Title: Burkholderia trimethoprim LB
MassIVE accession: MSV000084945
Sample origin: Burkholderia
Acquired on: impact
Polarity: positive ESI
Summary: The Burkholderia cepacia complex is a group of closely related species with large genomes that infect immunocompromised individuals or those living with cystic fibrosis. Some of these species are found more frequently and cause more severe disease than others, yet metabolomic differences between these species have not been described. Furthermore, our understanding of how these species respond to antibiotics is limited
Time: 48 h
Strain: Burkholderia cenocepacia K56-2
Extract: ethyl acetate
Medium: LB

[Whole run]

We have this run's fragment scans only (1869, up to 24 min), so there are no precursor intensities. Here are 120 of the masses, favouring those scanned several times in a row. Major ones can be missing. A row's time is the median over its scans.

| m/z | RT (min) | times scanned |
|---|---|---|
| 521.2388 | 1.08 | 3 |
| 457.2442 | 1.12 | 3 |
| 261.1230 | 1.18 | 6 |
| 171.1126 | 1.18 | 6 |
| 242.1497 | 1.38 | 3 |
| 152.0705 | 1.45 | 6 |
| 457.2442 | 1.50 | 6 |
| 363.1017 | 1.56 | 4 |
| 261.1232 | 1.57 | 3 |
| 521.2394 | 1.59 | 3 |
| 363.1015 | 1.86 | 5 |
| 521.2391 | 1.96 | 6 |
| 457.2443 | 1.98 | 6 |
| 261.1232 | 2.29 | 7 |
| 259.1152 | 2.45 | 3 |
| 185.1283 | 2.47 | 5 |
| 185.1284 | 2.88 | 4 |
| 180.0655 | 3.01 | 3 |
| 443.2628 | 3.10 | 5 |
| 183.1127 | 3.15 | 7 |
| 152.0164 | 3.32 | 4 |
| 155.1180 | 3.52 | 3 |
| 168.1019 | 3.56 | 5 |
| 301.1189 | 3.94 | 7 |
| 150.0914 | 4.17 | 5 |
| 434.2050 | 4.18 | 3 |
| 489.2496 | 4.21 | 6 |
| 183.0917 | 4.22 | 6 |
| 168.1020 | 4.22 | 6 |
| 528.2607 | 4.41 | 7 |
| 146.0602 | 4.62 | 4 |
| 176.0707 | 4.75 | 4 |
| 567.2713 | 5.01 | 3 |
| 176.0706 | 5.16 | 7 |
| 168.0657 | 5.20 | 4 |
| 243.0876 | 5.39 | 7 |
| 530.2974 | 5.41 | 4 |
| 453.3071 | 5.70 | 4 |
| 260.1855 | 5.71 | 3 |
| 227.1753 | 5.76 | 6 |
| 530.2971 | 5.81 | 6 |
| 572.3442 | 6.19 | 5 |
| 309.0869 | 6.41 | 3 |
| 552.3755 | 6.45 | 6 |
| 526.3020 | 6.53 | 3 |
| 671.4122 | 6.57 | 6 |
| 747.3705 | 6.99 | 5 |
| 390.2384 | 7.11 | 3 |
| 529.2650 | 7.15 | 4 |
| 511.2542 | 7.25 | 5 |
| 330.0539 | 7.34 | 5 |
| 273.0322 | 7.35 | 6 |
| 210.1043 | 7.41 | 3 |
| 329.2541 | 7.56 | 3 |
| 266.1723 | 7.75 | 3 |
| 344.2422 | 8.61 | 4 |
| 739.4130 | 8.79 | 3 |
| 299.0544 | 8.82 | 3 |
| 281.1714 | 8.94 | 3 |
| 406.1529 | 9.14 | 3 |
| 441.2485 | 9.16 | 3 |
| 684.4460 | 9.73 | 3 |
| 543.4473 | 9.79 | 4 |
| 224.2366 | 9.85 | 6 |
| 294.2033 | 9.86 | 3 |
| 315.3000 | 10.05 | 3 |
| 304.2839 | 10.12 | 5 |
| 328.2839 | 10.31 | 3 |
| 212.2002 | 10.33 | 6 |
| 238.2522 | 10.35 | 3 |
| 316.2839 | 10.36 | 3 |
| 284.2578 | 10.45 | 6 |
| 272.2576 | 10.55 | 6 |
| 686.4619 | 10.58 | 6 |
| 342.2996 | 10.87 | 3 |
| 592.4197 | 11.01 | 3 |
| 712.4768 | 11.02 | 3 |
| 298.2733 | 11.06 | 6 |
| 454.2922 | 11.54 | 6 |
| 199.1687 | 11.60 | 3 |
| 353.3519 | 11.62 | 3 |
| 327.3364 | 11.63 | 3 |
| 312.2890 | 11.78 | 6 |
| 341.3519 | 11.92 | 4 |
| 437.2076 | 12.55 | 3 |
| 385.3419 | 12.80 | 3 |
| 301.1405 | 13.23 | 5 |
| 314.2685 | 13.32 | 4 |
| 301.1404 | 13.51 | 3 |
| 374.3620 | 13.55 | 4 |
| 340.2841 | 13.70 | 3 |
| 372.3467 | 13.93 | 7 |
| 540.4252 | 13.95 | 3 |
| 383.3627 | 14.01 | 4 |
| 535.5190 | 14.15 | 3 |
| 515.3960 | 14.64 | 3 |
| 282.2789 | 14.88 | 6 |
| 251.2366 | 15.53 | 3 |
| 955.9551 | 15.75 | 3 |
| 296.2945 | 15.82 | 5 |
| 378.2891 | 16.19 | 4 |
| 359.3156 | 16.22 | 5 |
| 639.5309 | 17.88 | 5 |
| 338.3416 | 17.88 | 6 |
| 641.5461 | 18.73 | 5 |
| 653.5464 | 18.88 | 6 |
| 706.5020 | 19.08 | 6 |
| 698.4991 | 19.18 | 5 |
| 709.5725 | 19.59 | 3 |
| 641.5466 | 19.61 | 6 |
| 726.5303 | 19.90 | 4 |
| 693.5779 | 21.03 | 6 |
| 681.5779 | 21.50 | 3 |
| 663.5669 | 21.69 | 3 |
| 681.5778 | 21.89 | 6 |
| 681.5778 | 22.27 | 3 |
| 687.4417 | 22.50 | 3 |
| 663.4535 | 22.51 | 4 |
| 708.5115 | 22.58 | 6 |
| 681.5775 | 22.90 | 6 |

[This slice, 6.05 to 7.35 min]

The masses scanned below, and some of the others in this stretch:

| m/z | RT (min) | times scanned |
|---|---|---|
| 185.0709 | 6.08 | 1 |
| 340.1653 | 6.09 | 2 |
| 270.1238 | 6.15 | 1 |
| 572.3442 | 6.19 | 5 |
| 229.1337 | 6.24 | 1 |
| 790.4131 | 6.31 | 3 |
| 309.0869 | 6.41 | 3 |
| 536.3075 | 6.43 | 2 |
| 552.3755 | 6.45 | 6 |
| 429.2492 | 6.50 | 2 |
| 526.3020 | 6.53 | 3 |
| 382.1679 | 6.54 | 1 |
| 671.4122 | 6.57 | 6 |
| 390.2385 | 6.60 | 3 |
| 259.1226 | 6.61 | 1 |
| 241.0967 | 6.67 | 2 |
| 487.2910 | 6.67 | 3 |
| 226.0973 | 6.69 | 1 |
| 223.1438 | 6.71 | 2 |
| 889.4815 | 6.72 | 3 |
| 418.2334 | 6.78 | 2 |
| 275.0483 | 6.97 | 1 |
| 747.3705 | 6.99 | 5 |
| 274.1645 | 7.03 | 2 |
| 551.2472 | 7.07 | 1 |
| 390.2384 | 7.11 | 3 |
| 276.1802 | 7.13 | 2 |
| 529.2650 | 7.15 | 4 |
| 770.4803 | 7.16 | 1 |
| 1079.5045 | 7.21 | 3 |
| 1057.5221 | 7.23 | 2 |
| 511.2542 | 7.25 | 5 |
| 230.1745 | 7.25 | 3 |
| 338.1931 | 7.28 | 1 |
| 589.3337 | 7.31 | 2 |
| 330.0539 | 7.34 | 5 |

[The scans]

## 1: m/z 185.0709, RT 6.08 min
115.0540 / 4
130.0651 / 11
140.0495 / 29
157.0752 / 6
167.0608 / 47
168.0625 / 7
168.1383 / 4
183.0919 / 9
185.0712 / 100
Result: C11H9N2O+; most likely C11H8N2O as [M+H]+. No structure assigned.
Assigned peaks:
185.0712: C11H9N2O+ precursor
167.0608: C11H7N2+ (loss of H2O)
157.0752: C10H9N2+ (loss of CO)
140.0495: C10H6N+ (loss of CH3NO)
130.0651: C9H8N+ (loss of C2HNO)
115.0540: C9H7+ (loss of C2H2N2O)

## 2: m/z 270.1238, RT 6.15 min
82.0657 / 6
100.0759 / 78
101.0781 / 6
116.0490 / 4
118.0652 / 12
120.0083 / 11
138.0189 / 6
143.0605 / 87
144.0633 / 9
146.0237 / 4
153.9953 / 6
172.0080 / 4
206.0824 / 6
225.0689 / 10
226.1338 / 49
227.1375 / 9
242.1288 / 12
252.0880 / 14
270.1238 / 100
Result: Ion formula C15H16N3O2+; adduct and structure open.
Assigned peaks:
270.1238: C15H16N3O2+ precursor
252.0880: C15H12N2O2+•
242.1288: C14H16N3O+ (loss of CO)
226.1338: C14H16N3+ (loss of CO2)
143.0605: C9H7N2+
118.0652: C8H8N+
116.0490: C8H6N+
100.0759: C5H10NO+
82.0657: C5H8N+

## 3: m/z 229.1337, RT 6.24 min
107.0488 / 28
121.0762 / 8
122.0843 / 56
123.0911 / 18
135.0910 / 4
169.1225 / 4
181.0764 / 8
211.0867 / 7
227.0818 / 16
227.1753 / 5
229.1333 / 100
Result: C14H17N2O+; most likely C14H16N2O as [M+H]+. No structure assigned.
Assigned peaks:
229.1333: C14H17N2O+ precursor
181.0764: C12H9N2+
135.0910: C8H11N2+ (loss of C6H6O)
123.0911: C7H11N2+
122.0843: C7H10N2+•
121.0762: C7H9N2+
107.0488: C7H7O+

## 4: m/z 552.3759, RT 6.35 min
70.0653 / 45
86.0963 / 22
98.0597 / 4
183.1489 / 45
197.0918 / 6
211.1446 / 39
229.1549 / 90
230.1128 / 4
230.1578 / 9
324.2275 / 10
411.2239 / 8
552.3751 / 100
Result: C28H50N5O6+; most likely C28H49N5O6 as [M+H]+. No structure assigned. Likely class: Carboxylic acids and derivatives.
Assigned peaks:
552.3751: C28H50N5O6+ precursor
411.2239: C19H31N4O6+
324.2275: C17H30N3O3+
230.1128: C9H16N3O4+
229.1549: C11H21N2O3+
211.1446: C11H19N2O2+
197.0918: C9H13N2O3+
183.1489: C10H19N2O+
98.0597: C5H8NO+
86.0963: C5H12N+
70.0653: C4H8N+
Ranked candidates for C28H49N5O6 [M+H]+:
0.20 CC(C)CC(N)C(=O)N1CCCC1C(=O)NC(CC(C)C)C(=O)N1CCCC1C(=O)NC(CC(C)C)C(=O)O
0.10 CCC(C)C(N)C(=O)N1CCCC1C(=O)NC(C(=O)N1CCCC1C(=O)NC(C(=O)O)C(C)CC)C(C)CC (in silico)
0.70 none of these

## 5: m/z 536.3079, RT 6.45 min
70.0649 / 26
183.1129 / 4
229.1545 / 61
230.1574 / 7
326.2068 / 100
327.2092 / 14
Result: C26H42N5O7+; most likely C26H41N5O7 as [M+H]+. No structure assigned. Likely class: Polypeptides.
Assigned peaks:
326.2068: C16H28N3O4+
229.1545: C11H21N2O3+
183.1129: C9H15N2O2+
70.0649: C4H8N+
Ranked candidates for C26H41N5O7 [M+H]+:
0.08 CC(C)CC(NC(=O)C1CCCN1C(=O)C1CCCN1C(=O)C(NC(=O)C1CCC(=O)N1)C(C)C)C(=O)O (in silico)
0.05 CCC(C)C(NC(=O)C1CCCN1C(=O)C1CCCN1C(=O)C(NC(=O)C1CCC(=O)N1)C(C)C)C(=O)O (in silico)
0.87 none of these

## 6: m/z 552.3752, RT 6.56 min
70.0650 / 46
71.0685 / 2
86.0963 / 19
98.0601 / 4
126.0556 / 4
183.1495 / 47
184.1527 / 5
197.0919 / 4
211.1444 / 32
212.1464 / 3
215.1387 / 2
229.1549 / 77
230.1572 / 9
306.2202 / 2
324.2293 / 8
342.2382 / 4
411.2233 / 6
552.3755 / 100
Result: C28H50N5O6+; most likely C28H49N5O6 as [M+H]+. No structure assigned. Likely class: Carboxylic acids and derivatives.
Assigned peaks:
552.3755: C28H50N5O6+ precursor
411.2233: C19H31N4O6+
342.2382: C17H32N3O4+
229.1549: C11H21N2O3+
211.1444: C11H19N2O2+
197.0919: C9H13N2O3+
183.1495: C10H19N2O+
126.0556: C6H8NO2+
98.0601: C5H8NO+
86.0963: C5H12N+
70.0650: C4H8N+
Ranked candidates for C28H49N5O6 [M+H]+:
0.23 CC(C)CC(N)C(=O)N1CCCC1C(=O)NC(CC(C)C)C(=O)N1CCCC1C(=O)NC(CC(C)C)C(=O)O
0.08 CCC(C)C(N)C(=O)N1CCCC1C(=O)NC(C(=O)N1CCCC1C(=O)NC(C(=O)O)C(C)CC)C(C)CC (in silico)
0.69 none of these

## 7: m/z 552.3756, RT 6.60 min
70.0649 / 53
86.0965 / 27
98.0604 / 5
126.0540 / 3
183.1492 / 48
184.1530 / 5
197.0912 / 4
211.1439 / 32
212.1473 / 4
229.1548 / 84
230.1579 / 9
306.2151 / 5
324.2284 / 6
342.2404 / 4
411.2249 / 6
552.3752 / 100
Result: C28H50N5O6+; most likely C28H49N5O6 as [M+H]+. No structure assigned. Likely class: Carboxylic acids and derivatives.
Assigned peaks:
552.3752: C28H50N5O6+ precursor
411.2249: C19H31N4O6+
324.2284: C17H30N3O3+
229.1548: C11H21N2O3+
211.1439: C11H19N2O2+
197.0912: C9H13N2O3+
183.1492: C10H19N2O+
98.0604: C5H8NO+
86.0965: C5H12N+
70.0649: C4H8N+
Ranked candidates for C28H49N5O6 [M+H]+:
0.23 CC(C)CC(N)C(=O)N1CCCC1C(=O)NC(CC(C)C)C(=O)N1CCCC1C(=O)NC(CC(C)C)C(=O)O
0.08 CCC(C)C(N)C(=O)N1CCCC1C(=O)NC(C(=O)N1CCCC1C(=O)NC(C(=O)O)C(C)CC)C(C)CC (in silico)
0.69 none of these

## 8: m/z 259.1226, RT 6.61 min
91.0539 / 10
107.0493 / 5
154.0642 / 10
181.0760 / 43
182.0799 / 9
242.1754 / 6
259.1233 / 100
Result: C18H15N2+; most likely C18H14N2 as [M+H]+. No structure assigned.
Assigned peaks:
259.1233: C18H15N2+ precursor
181.0760: C12H9N2+ (loss of C6H6)
154.0642: C11H8N+
91.0539: C7H7+
Ranked candidates for C18H14N2 [M+H]+:
0.16 1-benzyl-9H-pyrido[3,4-b]indole, c1ccc(Cc2nccc3c2[nH]c2ccccc23)cc1
0.07 Marinoquinoline C, c1ccc(Cc2nc3ccccc3c3cc[nH]c23)cc1
0.77 none of these

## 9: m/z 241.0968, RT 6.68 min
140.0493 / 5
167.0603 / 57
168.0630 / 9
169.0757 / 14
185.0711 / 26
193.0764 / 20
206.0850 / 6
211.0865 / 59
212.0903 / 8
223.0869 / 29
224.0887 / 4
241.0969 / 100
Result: C14H13N2O2+; most likely C14H12N2O2 as [M+H]+. No structure assigned.
Assigned peaks:
241.0969: C14H13N2O2+ precursor
223.0869: C14H11N2O+ (loss of H2O)
211.0865: C13H11N2O+ (loss of CH2O)
193.0764: C13H9N2+ (loss of CH4O2)
185.0711: C11H9N2O+ (loss of C3H4O)
169.0757: C11H9N2+ (loss of C3H4O2)
167.0603: C11H7N2+ (loss of C3H6O2)
140.0493: C10H6N+
Ranked candidates for C14H12N2O2 [M+H]+:
0.19 3-hydroxy-1-(9H-pyrido[3,4-b]indol-1-yl)propan-1-one, O=C(CCO)c1nccc2c1[nH]c1ccccc12 (in silico)
0.81 none of these

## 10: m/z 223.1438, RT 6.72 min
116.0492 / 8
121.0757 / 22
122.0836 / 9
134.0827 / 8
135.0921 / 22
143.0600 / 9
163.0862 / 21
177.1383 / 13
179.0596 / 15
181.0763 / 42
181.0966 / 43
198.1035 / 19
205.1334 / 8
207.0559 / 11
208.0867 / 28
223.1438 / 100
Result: Ion formula C12H19N2O2+; adduct and structure open.
Assigned peaks:
223.1438: C12H19N2O2+ precursor
205.1334: C12H17N2O+ (loss of H2O)
181.0966: C9H13N2O2+ (loss of C3H6)
177.1383: C11H17N2+ (loss of CH2O2)
163.0862: C9H11N2O+ (loss of C3H8O)
143.0600: C9H7N2+
135.0921: C8H11N2+ (loss of C4H8O2)
122.0836: C7H10N2+•
121.0757: C7H9N2+
116.0492: C8H6N+

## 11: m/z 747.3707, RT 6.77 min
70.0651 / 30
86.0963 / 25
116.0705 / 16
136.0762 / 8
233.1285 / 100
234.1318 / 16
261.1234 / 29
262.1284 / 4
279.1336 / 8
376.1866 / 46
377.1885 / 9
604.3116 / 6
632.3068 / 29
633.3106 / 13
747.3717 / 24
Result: C39H51N6O9+; most likely C39H50N6O9 as [M+H]+. No structure assigned. Likely class: Polypeptides.
Assigned peaks:
747.3717: C39H51N6O9+ precursor
632.3068: C34H42N5O7+
604.3116: C33H42N5O6+
376.1866: C19H26N3O5+
261.1234: C14H17N2O3+
233.1285: C13H17N2O2+
136.0762: C8H10NO+
116.0705: C5H10NO2+
86.0963: C5H12N+
70.0651: C4H8N+
Ranked candidates for C39H50N6O9 [M+H]+:
0.16 CC(C)CC(NC(=O)C(Cc1ccccc1)NC(=O)C1CCC(=O)N1)C(=O)N1CCCC1C(=O)NC(Cc1ccc(O)cc1)C(=O)N1CCCC1C(=O)O (in silico)
0.84 none of these

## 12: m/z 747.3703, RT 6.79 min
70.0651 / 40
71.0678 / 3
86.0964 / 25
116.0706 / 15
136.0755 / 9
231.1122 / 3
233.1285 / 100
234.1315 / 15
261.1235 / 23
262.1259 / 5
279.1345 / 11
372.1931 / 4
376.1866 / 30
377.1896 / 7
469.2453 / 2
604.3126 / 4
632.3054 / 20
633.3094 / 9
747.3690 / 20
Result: C39H51N6O9+; most likely C39H50N6O9 as [M+H]+. No structure assigned. Likely class: Polypeptides.
Assigned peaks:
747.3690: C39H51N6O9+ precursor
632.3054: C34H42N5O7+
376.1866: C19H26N3O5+
261.1235: C14H17N2O3+
233.1285: C13H17N2O2+
136.0755: C8H10NO+
116.0706: C5H10NO2+
86.0964: C5H12N+
70.0651: C4H8N+
Ranked candidates for C39H50N6O9 [M+H]+:
0.16 CC(C)CC(NC(=O)C(Cc1ccccc1)NC(=O)C1CCC(=O)N1)C(=O)N1CCCC1C(=O)NC(Cc1ccc(O)cc1)C(=O)N1CCCC1C(=O)O (in silico)
0.84 none of these

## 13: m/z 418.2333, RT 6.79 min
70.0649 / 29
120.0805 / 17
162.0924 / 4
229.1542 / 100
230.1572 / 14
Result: Fragments with one fitting formula: 120.0805 C8H10N+, 70.0649 C4H8N+. Formula: undetermined. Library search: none.

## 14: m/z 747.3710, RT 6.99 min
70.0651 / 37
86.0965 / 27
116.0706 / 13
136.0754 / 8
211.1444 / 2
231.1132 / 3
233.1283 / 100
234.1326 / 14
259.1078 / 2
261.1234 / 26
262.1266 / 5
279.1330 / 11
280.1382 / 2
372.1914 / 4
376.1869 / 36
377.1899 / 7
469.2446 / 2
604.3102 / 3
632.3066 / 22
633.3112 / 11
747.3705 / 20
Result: C39H51N6O9+; most likely C39H50N6O9 as [M+H]+. No structure assigned. Likely class: Polypeptides.
Assigned peaks:
747.3705: C39H51N6O9+ precursor
632.3066: C34H42N5O7+
376.1869: C19H26N3O5+
279.1330: C14H19N2O4+
261.1234: C14H17N2O3+
233.1283: C13H17N2O2+
136.0754: C8H10NO+
116.0706: C5H10NO2+
86.0965: C5H12N+
70.0651: C4H8N+
Ranked candidates for C39H50N6O9 [M+H]+:
0.16 CC(C)CC(NC(=O)C(Cc1ccccc1)NC(=O)C1CCC(=O)N1)C(=O)N1CCCC1C(=O)NC(Cc1ccc(O)cc1)C(=O)N1CCCC1C(=O)O (in silico)
0.84 none of these

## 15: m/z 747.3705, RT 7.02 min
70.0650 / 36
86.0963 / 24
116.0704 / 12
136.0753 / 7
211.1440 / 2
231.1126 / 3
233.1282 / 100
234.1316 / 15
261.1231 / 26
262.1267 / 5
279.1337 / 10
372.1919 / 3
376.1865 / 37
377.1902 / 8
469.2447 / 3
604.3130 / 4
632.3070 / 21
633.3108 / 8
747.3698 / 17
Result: C39H51N6O9+; most likely C39H50N6O9 as [M+H]+. No structure assigned. Likely class: Polypeptides.
Assigned peaks:
747.3698: C39H51N6O9+ precursor
632.3070: C34H42N5O7+
376.1865: C19H26N3O5+
261.1231: C14H17N2O3+
233.1282: C13H17N2O2+
136.0753: C8H10NO+
116.0704: C5H10NO2+
86.0963: C5H12N+
70.0650: C4H8N+
Ranked candidates for C39H50N6O9 [M+H]+:
0.16 CC(C)CC(NC(=O)C(Cc1ccccc1)NC(=O)C1CCC(=O)N1)C(=O)N1CCCC1C(=O)NC(Cc1ccc(O)cc1)C(=O)N1CCCC1C(=O)O (in silico)
0.84 none of these

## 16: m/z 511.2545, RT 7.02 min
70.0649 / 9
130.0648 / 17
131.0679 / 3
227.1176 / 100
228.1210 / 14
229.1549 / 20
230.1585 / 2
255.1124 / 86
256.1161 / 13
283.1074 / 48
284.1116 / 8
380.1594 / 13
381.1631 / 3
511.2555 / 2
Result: C27H35N4O6+; most likely C27H34N4O6 as [M+H]+. No structure assigned.
Assigned peaks:
511.2555: C27H35N4O6+ precursor
380.1594: C21H22N3O4+
283.1074: C16H15N2O3+
255.1124: C15H15N2O2+
229.1549: C11H21N2O3+
227.1176: C14H15N2O+
130.0648: C9H8N+
70.0649: C4H8N+

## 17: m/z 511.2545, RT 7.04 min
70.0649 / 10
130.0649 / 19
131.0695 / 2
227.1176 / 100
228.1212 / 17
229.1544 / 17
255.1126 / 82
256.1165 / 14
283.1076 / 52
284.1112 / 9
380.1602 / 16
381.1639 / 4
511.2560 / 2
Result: C27H35N4O6+; most likely C27H34N4O6 as [M+H]+. No structure assigned.
Assigned peaks:
511.2560: C27H35N4O6+ precursor
380.1602: C21H22N3O4+
283.1076: C16H15N2O3+
255.1126: C15H15N2O2+
229.1544: C11H21N2O3+
227.1176: C14H15N2O+
130.0649: C9H8N+
70.0649: C4H8N+

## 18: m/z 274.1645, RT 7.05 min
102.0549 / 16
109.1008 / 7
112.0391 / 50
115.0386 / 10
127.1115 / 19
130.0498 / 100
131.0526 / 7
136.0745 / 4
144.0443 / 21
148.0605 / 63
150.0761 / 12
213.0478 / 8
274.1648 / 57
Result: C13H24NO5+; most likely C13H23NO5 as [M+H]+. No structure assigned.
Assigned peaks:
274.1648: C13H24NO5+ precursor
150.0761: C5H12NO4+
148.0605: C5H10NO4+
144.0443: C9H6NO+
130.0498: C5H8NO3+
127.1115: C8H15O+
115.0386: C5H7O3+
112.0391: C5H6NO2+
109.1008: C8H13+
102.0549: C4H8NO2+
Ranked candidates for C13H23NO5 [M+H]+:
0.33 Glu-C8:0, CCCCCCCC(=O)NC(CCC(=O)O)C(=O)O
0.67 none of these

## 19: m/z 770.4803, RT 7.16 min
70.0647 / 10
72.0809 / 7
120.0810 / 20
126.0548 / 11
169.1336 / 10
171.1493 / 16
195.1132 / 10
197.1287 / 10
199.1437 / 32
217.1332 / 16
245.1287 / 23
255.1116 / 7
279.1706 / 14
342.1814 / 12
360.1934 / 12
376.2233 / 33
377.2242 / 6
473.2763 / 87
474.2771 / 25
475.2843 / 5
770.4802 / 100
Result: C40H64N7O8+; most likely C40H63N7O8 as [M+H]+. No structure assigned. Likely class: Polypeptides.
Assigned peaks:
770.4802: C40H64N7O8+ precursor
473.2763: C25H37N4O5+
342.1814: C19H24N3O3+
279.1706: C15H23N2O3+
255.1116: C15H15N2O2+
245.1287: C14H17N2O2+
217.1332: C13H17N2O+
199.1437: C10H19N2O2+
197.1287: C10H17N2O2+
195.1132: C10H15N2O2+
171.1493: C9H19N2O+
169.1336: C9H17N2O+
126.0548: C6H8NO2+
120.0810: C8H10N+
72.0809: C4H10N+
70.0647: C4H8N+
Ranked candidates for C40H63N7O8 [M+H]+:
0.15 CC(C)CC(NC(=O)C(Cc1ccccc1)NC(=O)C1CCCN1C(=O)C1CCCN1C(=O)C(NC(=O)C(NC(=O)C(N)C(C)C)C(C)C)C(C)C)C(=O)O (in silico)
0.85 none of these

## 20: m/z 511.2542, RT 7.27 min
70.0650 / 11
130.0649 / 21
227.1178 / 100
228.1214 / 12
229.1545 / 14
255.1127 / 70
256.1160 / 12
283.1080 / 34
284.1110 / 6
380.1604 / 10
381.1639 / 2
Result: C27H35N4O6+; most likely C27H34N4O6 as [M+H]+. No structure assigned.
Assigned peaks:
380.1604: C21H22N3O4+
283.1080: C16H15N2O3+
255.1127: C15H15N2O2+
229.1545: C11H21N2O3+
227.1178: C14H15N2O+
130.0649: C9H8N+
70.0650: C4H8N+

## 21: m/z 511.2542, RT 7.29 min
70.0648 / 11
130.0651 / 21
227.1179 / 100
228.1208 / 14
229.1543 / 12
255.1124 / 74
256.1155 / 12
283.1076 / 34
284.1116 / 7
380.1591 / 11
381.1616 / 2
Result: C27H35N4O6+; most likely C27H34N4O6 as [M+H]+. No structure assigned.
Assigned peaks:
380.1591: C21H22N3O4+
283.1076: C16H15N2O3+
255.1124: C15H15N2O2+
229.1543: C11H21N2O3+
227.1179: C14H15N2O+
130.0651: C9H8N+
70.0648: C4H8N+

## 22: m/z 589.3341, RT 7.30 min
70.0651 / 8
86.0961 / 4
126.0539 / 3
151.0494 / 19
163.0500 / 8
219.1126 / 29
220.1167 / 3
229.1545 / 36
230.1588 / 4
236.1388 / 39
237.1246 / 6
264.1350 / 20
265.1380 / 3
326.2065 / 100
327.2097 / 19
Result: C29H45N6O7+; most likely C29H44N6O7 as [M+H]+. No structure assigned.
Assigned peaks:
326.2065: C16H28N3O4+
264.1350: C13H18N3O3+
237.1246: C12H17N2O3+
236.1388: C12H18N3O2+
229.1545: C11H21N2O3+
219.1126: C12H15N2O2+
163.0500: C8H7N2O2+
151.0494: C7H7N2O2+
70.0651: C4H8N+

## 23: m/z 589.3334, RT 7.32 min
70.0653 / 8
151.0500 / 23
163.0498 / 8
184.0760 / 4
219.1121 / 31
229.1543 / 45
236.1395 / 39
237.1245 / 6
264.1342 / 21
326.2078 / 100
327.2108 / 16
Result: C29H45N6O7+; most likely C29H44N6O7 as [M+H]+. No structure assigned.
Assigned peaks:
326.2078: C16H28N3O4+
264.1342: C13H18N3O3+
237.1245: C12H17N2O3+
236.1395: C12H18N3O2+
229.1543: C11H21N2O3+
219.1121: C12H15N2O2+
163.0498: C8H7N2O2+
151.0500: C7H7N2O2+
70.0653: C4H8N+

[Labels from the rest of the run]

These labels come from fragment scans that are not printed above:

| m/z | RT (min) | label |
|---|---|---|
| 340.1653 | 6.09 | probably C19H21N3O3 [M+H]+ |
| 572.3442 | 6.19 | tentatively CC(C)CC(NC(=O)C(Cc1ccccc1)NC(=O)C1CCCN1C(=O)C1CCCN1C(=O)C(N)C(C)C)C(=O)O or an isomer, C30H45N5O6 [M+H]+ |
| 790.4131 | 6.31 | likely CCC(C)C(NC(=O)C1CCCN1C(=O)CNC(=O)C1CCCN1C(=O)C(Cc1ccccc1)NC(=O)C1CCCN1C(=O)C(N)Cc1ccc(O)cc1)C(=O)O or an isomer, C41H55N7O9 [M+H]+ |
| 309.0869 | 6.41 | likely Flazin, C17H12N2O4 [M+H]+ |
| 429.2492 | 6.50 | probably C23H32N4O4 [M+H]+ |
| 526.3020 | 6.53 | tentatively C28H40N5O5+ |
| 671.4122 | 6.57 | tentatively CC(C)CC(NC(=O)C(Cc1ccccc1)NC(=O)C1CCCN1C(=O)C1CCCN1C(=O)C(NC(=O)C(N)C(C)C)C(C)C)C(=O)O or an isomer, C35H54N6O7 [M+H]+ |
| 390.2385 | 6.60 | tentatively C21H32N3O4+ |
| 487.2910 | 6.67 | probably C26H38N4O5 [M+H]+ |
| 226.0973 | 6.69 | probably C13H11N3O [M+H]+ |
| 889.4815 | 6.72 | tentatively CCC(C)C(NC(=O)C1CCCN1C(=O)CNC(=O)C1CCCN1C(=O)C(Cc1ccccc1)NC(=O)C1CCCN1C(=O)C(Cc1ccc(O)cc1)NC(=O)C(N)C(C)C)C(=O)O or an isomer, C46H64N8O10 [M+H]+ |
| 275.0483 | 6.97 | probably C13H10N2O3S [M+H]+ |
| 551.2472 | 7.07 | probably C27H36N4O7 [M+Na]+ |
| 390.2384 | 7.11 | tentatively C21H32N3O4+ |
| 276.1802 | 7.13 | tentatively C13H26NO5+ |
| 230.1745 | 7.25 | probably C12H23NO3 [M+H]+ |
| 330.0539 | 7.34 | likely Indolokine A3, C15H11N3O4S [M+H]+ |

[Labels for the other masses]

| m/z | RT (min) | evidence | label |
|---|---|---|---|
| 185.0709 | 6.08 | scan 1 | probably C11H8N2O [M+H]+ |
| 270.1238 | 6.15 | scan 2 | C15H16N3O2+ |
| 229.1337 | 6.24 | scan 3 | probably C14H16N2O [M+H]+ |
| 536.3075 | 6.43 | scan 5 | probably C26H41N5O7 [M+H]+ |
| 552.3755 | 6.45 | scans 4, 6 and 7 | probably C28H49N5O6 [M+H]+ |
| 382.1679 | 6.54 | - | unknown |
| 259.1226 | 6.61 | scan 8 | probably C18H14N2 [M+H]+ |
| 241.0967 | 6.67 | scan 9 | probably C14H12N2O2 [M+H]+ |
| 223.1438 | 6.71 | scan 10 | C12H19N2O2+ |
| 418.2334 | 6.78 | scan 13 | unknown |
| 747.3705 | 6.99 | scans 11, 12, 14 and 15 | probably C39H50N6O9 [M+H]+ |
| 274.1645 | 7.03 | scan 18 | probably C13H23NO5 [M+H]+ |
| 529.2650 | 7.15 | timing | probably [M+H]+ of the molecule that gives 551.2472 (C27H36N4O7) |
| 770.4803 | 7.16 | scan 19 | probably C40H63N7O8 [M+H]+ |
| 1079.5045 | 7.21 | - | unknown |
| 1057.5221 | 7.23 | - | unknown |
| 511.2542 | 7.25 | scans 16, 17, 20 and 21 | probably C27H34N4O6 [M+H]+ |
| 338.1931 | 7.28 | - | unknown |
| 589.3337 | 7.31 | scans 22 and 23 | probably C29H44N6O7 [M+H]+ |

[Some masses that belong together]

- At 7.07 min, 2 masses probably come from one molecule, C27H36N4O7: 551.2472 [M+Na]+ and 529.2650 [M+H]+.